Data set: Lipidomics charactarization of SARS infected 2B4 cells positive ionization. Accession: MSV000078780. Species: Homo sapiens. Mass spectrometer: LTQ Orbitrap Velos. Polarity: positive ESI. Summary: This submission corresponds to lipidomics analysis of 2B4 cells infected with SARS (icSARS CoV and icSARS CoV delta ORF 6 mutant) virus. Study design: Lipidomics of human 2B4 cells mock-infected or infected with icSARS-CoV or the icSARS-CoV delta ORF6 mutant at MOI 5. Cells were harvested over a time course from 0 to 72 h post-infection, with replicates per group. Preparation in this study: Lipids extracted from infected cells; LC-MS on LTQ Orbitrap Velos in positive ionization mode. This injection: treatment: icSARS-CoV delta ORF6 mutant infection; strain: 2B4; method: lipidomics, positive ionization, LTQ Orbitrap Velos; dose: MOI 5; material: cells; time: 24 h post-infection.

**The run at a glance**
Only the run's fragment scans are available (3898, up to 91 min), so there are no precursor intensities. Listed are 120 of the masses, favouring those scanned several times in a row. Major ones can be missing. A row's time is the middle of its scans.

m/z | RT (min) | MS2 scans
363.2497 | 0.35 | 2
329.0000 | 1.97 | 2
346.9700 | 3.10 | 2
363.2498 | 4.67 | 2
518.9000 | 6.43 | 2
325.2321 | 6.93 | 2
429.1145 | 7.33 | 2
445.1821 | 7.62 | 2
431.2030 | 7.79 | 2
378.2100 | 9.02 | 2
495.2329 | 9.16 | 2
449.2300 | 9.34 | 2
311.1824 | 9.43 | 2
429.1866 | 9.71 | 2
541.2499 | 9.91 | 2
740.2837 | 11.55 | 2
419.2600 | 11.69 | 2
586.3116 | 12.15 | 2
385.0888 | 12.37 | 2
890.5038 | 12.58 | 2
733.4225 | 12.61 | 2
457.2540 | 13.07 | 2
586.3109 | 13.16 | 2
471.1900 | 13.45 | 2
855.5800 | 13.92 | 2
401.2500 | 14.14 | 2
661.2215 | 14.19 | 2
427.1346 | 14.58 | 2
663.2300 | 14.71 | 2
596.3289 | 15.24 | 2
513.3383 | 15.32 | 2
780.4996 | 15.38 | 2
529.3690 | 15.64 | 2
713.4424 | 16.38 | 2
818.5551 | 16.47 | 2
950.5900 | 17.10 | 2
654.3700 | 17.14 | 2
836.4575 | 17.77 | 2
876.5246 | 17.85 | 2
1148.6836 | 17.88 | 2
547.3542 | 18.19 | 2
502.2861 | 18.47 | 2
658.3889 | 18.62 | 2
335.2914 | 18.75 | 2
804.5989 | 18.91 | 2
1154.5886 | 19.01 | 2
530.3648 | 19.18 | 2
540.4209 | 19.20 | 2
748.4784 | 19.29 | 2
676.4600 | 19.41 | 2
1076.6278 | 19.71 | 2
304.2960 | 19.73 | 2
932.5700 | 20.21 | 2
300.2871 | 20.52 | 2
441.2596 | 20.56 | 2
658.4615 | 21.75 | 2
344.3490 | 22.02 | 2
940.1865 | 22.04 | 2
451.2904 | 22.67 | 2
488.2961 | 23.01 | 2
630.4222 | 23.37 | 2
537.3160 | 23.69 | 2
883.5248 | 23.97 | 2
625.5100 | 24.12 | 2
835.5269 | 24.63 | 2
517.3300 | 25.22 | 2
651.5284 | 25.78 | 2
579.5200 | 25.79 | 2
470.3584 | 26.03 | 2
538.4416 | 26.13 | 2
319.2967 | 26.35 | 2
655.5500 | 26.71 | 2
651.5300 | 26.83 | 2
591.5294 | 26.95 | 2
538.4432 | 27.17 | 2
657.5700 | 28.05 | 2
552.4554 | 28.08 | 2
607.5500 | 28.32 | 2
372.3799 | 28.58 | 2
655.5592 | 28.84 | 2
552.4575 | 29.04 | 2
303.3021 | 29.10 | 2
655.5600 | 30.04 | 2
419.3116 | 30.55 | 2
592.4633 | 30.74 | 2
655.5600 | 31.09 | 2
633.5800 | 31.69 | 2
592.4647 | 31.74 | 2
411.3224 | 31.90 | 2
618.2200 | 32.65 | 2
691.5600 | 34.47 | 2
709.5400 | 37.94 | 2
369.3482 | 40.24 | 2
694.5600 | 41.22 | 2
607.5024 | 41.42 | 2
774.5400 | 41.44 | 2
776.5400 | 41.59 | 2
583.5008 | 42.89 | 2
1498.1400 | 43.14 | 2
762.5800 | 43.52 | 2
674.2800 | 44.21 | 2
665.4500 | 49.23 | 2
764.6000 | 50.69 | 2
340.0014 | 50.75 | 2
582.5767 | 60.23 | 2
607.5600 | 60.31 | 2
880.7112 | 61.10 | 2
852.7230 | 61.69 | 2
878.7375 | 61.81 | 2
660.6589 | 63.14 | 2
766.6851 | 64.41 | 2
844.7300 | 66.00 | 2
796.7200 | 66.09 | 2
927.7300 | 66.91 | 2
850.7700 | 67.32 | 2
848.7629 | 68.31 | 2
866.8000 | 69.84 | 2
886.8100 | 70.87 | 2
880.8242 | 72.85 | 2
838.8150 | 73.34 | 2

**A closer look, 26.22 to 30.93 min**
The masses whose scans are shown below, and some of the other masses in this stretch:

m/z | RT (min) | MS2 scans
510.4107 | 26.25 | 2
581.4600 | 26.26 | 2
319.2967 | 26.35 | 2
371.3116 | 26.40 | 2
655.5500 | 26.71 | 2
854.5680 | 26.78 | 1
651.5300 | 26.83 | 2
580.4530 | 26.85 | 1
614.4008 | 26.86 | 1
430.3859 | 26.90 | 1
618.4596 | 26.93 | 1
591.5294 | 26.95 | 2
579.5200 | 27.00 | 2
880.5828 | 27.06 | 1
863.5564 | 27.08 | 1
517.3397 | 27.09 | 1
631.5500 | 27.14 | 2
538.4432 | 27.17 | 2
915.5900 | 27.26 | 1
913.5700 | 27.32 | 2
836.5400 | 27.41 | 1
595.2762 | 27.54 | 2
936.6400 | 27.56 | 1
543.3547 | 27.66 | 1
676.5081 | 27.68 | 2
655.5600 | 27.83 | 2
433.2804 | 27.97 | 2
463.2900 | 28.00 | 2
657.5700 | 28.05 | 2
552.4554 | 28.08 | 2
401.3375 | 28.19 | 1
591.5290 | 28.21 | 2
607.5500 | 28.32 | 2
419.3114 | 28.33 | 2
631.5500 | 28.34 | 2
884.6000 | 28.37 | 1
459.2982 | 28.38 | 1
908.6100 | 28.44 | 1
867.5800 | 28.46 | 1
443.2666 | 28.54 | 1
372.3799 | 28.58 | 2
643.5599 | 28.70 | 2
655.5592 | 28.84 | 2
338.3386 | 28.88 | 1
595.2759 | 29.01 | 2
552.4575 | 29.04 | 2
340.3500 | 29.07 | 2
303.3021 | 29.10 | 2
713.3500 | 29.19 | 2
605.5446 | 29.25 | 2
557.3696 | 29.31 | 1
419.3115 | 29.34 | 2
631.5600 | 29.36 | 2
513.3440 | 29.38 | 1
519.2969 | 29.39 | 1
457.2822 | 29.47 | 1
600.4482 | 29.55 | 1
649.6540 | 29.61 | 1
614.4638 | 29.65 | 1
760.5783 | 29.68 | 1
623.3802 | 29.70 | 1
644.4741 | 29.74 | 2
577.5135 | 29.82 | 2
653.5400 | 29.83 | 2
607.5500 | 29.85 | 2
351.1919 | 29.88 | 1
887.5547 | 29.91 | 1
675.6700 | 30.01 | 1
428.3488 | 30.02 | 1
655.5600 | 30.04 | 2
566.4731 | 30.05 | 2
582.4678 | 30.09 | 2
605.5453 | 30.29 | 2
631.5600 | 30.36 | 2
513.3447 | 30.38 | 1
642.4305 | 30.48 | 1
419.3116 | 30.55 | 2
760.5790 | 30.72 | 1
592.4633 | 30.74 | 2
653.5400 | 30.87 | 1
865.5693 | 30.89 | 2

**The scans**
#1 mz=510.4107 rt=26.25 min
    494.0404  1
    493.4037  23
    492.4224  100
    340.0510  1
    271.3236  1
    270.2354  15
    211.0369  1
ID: The ion is C30H56NO5+. This scan alone may not settle the call. Some main peaks are unassigned, so the spectrum may be mixed.

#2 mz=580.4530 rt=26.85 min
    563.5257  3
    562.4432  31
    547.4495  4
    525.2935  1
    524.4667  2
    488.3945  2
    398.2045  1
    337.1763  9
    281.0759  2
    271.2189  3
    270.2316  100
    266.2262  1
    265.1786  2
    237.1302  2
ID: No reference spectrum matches. Formula: undetermined. Mass differences fit H2O to 562.4432.

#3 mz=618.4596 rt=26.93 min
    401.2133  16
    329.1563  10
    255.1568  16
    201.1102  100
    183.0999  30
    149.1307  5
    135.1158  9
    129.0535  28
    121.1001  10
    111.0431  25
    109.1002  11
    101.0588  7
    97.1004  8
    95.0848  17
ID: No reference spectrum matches. Formula: undetermined. Small ions: 135.1158 C10H15+, 129.0535 C6H9O3+, 121.1001 C9H13+, 111.0431 C6H7O2+, 109.1002 C8H13+, 101.0588 C5H9O2+, 97.1004 C7H13+, 95.0848 C7H11+.

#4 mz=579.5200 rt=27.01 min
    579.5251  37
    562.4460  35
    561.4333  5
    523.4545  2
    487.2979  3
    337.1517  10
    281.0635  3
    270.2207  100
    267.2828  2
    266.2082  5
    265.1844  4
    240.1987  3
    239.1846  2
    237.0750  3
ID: Tentative composition C37H69O4+. The selected precursor is its M+2 isotope peak.

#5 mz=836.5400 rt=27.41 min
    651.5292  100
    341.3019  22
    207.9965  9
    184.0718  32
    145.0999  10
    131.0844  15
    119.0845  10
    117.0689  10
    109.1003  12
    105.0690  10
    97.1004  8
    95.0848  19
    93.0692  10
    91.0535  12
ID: C46H79NO10P+; most likely C46H78NO10P as [M+H]+. No structure assigned. Class: Glycerophospholipids.
Peak formulas, by exact mass:
341.3019: C21H41O3+
184.0718: C5H15NO4P+
145.0999: C11H13+
131.0844: C10H11+
119.0845: C9H11+
117.0689: C9H9+
109.1003: C8H13+
105.0690: C8H9+
97.1004: C7H13+
95.0848: C7H11+
93.0692: C7H9+
91.0535: C7H7+

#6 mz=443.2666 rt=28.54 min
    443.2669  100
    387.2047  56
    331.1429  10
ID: Tentative composition C27H40O3P+. Class: Benzene and substituted derivatives.
Peak formulas, by exact mass:
443.2669: C27H40O3P+ precursor
387.2047: C23H32O3P+ (loss of C4H8)
331.1429: C19H24O3P+ (loss of C8H16)

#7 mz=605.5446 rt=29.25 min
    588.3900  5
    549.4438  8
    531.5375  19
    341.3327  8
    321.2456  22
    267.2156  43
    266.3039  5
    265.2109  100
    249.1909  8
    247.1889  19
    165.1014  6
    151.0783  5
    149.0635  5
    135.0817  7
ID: The ion is C39H73O4+. This scan alone may not settle the call.

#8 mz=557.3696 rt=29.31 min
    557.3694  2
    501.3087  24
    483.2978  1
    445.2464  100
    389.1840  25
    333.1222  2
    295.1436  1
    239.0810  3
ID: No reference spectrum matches. Formula candidates: C34H54O4P+, score 0.23. Mass differences fit C4H8 to 501.3087.

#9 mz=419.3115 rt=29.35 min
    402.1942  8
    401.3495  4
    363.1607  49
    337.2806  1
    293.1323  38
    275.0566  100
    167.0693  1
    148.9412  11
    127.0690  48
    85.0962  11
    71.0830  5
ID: C26H43O4+; most likely C26H42O4 as [M+H]+. No structure assigned. Some main peaks are unassigned, so the spectrum may be mixed.

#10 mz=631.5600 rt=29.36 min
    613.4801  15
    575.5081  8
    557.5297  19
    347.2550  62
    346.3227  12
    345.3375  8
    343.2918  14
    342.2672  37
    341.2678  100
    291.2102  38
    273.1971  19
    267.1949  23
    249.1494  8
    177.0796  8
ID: The ion is C41H75O4+. This scan alone may not settle the call.

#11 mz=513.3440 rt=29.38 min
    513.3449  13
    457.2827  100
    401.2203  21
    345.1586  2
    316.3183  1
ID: Tentative composition C32H50O3P+.
Peak formulas, by exact mass:
513.3449: C32H50O3P+ precursor
457.2827: C28H42O3P+ (loss of C4H8)
401.2203: C24H34O3P+ (loss of C8H16)
Candidates for C32H49O3P [M+H]+, with the chance of each:
CC(C)COp1oc2c(C(C)(C)C)cc(C(C)(C)C)cc2c2cc(C(C)(C)C)cc(C(C)(C)C)c2o1 (12%)
CCCCOp1oc2c(C(C)(C)C)cc(C(C)(C)C)cc2c2cc(C(C)(C)C)cc(C(C)(C)C)c2o1 (in silico) (8%)
CC(C)COp1oc2c(CC(C)C)cc(CC(C)C)cc2c2cc(CC(C)C)cc(CC(C)C)c2o1 (4%)
other (76%)

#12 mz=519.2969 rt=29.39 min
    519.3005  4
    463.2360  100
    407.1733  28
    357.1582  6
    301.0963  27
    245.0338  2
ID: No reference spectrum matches. Formula candidates: C33H44O3P+, score 0.18. Mass differences fit C4H8 to 463.2360.

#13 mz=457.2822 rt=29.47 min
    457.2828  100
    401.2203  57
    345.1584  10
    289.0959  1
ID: C28H42O3P+; most likely C28H41O3P as [M+H]+. No structure assigned.
Peak formulas, by exact mass:
457.2828: C28H42O3P+ precursor
401.2203: C24H34O3P+ (loss of C4H8)
345.1584: C20H26O3P+ (loss of C8H16)
Candidates for C28H41O3P [M+H]+, with the chance of each:
CC(C)(C)c1cc(C(C)(C)C)c2op(O)oc3c(C(C)(C)C)cc(C(C)(C)C)cc3c2c1 (27%)
other (73%)

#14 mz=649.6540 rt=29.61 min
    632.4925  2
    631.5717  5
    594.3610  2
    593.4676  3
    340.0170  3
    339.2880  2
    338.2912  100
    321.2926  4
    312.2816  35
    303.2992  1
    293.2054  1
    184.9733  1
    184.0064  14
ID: Tentative composition C42H85N2O2+. This scan alone may not settle the call.

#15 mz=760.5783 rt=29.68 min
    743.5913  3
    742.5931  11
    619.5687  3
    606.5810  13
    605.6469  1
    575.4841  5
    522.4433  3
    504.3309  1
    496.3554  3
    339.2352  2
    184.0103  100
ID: Tentative composition C42H83NO8P+. This scan alone may not settle the call.

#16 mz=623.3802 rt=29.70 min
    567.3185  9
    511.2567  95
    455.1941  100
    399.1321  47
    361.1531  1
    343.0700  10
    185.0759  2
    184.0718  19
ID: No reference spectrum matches. Formula candidates: C38H56O5P+, score 0.53. The first would be C38H55O5P as [M+H]+. If C38H56O5P+: fragment formulas: 567.3185 C34H48O5P+, 511.2567 C30H40O5P+, 455.1941 C26H32O5P+, 399.1321 C22H24O5P+, 343.0700 C18H16O5P+.

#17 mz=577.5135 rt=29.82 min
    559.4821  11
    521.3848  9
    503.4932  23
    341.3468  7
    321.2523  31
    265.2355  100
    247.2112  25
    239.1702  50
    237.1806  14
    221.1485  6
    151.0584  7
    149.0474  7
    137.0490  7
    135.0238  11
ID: The ion is C37H69O4+. This scan alone may not settle the call.

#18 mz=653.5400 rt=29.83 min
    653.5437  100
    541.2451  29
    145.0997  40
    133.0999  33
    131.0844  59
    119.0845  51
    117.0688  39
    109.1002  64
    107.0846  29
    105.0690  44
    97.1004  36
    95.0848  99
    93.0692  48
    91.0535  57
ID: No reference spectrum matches. Formula: undetermined. Small ions: 145.0997 C11H13+, 133.0999 C10H13+, 131.0844 C10H11+, 119.0845 C9H11+, 117.0688 C9H9+, 109.1002 C8H13+, 107.0846 C8H11+, 105.0690 C8H9+, 97.1004 C7H13+, 95.0848 C7H11+, 93.0692 C7H9+, 91.0535 C7H7+. Commonly read as 91.0535 (benzyl or tropylium), though other structures fit.

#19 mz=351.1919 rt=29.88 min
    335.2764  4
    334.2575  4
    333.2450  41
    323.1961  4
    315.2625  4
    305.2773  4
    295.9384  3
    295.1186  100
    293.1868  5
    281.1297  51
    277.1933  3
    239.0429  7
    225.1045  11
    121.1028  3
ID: The ion is C23H27O3+. This scan alone may not settle the call.

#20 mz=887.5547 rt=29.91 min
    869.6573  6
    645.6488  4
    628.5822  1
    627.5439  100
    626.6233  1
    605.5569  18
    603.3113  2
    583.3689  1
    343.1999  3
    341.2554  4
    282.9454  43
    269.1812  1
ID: C47H84O13P+; most likely C47H83O13P as [M+H]+. No structure assigned. This scan alone may not settle the call.
Peak formulas, by exact mass:
605.5569: C36H78O4P+
282.9454: C6H4O11P+

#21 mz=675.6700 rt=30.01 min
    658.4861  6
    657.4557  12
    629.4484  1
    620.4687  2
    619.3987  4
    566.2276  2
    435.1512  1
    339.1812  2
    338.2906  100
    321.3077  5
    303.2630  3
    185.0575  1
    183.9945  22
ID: Tentative composition C44H87N2O2+. This scan alone may not settle the call.

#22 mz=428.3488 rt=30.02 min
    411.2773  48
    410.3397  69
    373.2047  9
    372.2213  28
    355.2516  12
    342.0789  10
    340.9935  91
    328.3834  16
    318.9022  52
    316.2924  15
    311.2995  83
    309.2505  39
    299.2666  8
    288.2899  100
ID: Tentative composition C28H46NO2+. This scan alone may not settle the call. Some main peaks are unassigned, so the spectrum may be mixed.

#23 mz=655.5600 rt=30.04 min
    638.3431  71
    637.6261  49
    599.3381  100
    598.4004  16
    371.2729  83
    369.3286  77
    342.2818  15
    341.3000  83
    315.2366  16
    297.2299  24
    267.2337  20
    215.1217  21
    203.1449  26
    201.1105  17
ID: The ion is C43H75O4+. This scan alone may not settle the call. Some main peaks are unassigned, so the spectrum may be mixed.

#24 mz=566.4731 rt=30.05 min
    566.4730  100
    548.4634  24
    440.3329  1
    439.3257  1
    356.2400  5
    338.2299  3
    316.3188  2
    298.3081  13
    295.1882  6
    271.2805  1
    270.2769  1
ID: C34H64NO5+ fits the precursor's mass; [M+H]+ of C34H63NO5. Structure not assigned.
Peak formulas, by exact mass:
566.4730: C34H64NO5+ precursor
548.4634: C34H62NO4+ (loss of H2O)
356.2400: C19H34NO5+
338.2299: C19H32NO4+
316.3188: C19H42NO2+
298.3081: C19H40NO+
295.1882: C17H27O4+
270.2769: C17H36NO+

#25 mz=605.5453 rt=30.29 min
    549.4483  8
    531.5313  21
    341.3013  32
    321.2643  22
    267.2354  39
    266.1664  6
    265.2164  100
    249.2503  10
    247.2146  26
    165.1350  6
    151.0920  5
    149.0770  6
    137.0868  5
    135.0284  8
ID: The ion is C39H73O4+. This scan alone may not settle the call.

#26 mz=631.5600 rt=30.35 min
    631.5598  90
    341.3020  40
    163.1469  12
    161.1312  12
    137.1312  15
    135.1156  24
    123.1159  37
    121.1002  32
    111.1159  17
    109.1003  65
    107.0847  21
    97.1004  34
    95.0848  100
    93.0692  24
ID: C41H75O4+; most likely C41H76O5 as [M+H-H2O]+. No structure assigned. Class: Glycerolipids.
Peak formulas, by exact mass:
631.5598: C41H75O4+ precursor
341.3020: C21H41O3+
163.1469: C12H19+
161.1312: C12H17+
137.1312: C10H17+
135.1156: C10H15+
123.1159: C9H15+
121.1002: C9H13+
111.1159: C8H15+
109.1003: C8H13+
107.0847: C8H11+
97.1004: C7H13+
95.0848: C7H11+
93.0692: C7H9+

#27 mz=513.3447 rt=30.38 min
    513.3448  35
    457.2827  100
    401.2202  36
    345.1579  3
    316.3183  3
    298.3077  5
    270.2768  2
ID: Tentative composition C32H50O3P+.
Peak formulas, by exact mass:
513.3448: C32H50O3P+ precursor
457.2827: C28H42O3P+ (loss of C4H8)
401.2202: C24H34O3P+ (loss of C8H16)
Candidates for C32H49O3P [M+H]+, with the chance of each:
CC(C)COp1oc2c(C(C)(C)C)cc(C(C)(C)C)cc2c2cc(C(C)(C)C)cc(C(C)(C)C)c2o1 (12%)
CCCCOp1oc2c(C(C)(C)C)cc(C(C)(C)C)cc2c2cc(C(C)(C)C)cc(C(C)(C)C)c2o1 (in silico) (8%)
CC(C)COp1oc2c(CC(C)C)cc(CC(C)C)cc2c2cc(CC(C)C)cc(CC(C)C)c2o1 (4%)
other (76%)

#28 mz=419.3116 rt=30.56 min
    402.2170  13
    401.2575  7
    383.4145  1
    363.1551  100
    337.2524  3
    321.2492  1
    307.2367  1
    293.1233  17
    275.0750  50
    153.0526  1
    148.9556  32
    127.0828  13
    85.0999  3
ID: The ion is C26H43O4+. This scan alone may not settle the call. Some main peaks are unassigned, so the spectrum may be mixed.

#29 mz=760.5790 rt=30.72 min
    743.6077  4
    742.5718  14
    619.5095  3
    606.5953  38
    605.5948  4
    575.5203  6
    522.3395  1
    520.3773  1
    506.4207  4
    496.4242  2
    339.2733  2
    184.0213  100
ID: Tentative composition C42H83NO8P+. This scan alone may not settle the call.

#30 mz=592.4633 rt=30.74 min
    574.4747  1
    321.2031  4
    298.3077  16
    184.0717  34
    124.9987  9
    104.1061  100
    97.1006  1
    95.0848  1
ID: C32H67NO6P+; most likely C32H66NO6P as [M+H]+. No structure assigned. Class: Glycerophospholipids.
Peak formulas, by exact mass:
298.3077: C19H40NO+
184.0717: C5H15NO4P+
124.9987: C2H6O4P+
104.1061: C5H14NO+

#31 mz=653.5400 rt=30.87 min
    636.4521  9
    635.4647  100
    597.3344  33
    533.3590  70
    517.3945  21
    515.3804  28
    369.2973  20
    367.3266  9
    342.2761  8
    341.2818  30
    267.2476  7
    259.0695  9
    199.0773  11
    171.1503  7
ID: Tentative composition C41H74NaO4+. This ion alone may not settle the call. Some main peaks are unassigned, so the spectrum may be mixed.

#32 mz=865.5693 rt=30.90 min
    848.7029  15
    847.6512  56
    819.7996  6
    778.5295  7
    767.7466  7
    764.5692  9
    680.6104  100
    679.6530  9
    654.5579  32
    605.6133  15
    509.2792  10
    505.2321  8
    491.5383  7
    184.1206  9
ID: Tentative composition C45H86O13P+. This ion alone may not settle the call.

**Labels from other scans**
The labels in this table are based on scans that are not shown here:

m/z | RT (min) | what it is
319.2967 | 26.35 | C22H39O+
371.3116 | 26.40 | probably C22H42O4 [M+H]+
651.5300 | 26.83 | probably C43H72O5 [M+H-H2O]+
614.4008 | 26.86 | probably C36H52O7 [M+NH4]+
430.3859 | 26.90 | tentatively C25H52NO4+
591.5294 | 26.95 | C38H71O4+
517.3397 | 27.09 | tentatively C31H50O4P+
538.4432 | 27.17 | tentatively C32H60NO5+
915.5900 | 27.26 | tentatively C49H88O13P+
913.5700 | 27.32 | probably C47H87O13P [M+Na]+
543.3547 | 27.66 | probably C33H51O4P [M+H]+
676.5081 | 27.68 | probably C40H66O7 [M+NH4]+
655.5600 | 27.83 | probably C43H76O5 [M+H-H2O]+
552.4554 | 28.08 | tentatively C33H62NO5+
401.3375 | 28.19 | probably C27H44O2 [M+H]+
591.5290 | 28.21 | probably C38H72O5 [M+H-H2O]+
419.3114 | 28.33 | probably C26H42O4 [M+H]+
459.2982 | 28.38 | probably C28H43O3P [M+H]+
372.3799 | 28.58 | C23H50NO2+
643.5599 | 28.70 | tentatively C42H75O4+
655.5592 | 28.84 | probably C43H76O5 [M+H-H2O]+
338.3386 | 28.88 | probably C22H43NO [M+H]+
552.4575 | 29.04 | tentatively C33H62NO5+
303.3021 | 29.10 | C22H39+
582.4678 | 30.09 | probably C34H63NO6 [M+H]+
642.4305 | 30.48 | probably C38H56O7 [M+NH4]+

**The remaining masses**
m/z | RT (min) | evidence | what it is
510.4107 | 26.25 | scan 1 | probably C30H56NO5+ (the spectrum may be mixed)
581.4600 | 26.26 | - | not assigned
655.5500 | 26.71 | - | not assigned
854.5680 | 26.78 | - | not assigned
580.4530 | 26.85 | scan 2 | not assigned
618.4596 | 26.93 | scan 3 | not assigned
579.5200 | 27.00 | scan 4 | perhaps an isotope peak of C37H69O4+
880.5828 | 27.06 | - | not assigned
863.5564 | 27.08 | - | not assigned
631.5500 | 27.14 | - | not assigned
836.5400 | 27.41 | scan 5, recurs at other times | probably C46H78NO10P [M+H]+ (perhaps background, or a peak's tail)
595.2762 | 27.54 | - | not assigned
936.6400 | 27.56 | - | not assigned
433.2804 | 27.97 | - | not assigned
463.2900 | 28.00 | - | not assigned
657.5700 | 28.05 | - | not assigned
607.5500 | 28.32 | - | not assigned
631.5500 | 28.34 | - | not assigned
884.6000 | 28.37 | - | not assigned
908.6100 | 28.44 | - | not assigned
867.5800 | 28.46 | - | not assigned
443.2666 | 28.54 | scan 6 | tentatively C27H40O3P+
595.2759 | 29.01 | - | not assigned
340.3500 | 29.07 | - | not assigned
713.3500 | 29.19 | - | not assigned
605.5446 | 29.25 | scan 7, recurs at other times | probably C39H73O4+ (perhaps background, or a peak's tail)
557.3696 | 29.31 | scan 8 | not assigned
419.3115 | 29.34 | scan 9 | probably C26H42O4 [M+H]+ (the spectrum may be mixed)
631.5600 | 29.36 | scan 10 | probably C41H75O4+
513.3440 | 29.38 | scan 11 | tentatively C32H50O3P+
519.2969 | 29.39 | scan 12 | not assigned
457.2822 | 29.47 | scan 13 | probably C28H41O3P [M+H]+
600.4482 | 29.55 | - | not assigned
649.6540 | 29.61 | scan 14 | tentatively C42H85N2O2+
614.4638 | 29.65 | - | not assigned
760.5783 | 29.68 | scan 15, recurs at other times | tentatively C42H83NO8P+ (perhaps background, or a peak's tail)
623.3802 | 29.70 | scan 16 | not assigned
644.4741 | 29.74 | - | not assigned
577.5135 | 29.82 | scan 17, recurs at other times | probably C37H69O4+ (perhaps background, or a peak's tail)
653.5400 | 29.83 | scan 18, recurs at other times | not assigned (perhaps background, or a peak's tail)
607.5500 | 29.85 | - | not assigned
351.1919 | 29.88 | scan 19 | probably C23H27O3+
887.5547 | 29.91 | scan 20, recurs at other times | probably C47H83O13P [M+H]+ (perhaps background, or a peak's tail)
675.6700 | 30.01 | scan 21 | tentatively C44H87N2O2+
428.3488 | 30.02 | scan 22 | tentatively C28H46NO2+ (the spectrum may be mixed)
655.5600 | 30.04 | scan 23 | probably C43H75O4+ (the spectrum may be mixed)
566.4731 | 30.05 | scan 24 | probably C34H63NO5 [M+H]+
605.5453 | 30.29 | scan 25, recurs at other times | probably C39H73O4+ (perhaps background, or a peak's tail)
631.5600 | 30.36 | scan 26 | probably C41H76O5 [M+H-H2O]+
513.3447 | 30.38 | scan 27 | tentatively C32H50O3P+
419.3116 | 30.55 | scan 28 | probably C26H43O4+ (the spectrum may be mixed)
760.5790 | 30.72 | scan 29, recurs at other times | tentatively C42H83NO8P+ (perhaps background, or a peak's tail)
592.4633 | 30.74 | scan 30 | probably C32H66NO6P [M+H]+
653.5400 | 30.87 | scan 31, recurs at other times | tentatively C41H74NaO4+ (the spectrum may be mixed) (perhaps background, or a peak's tail)
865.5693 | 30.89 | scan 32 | tentatively C45H86O13P+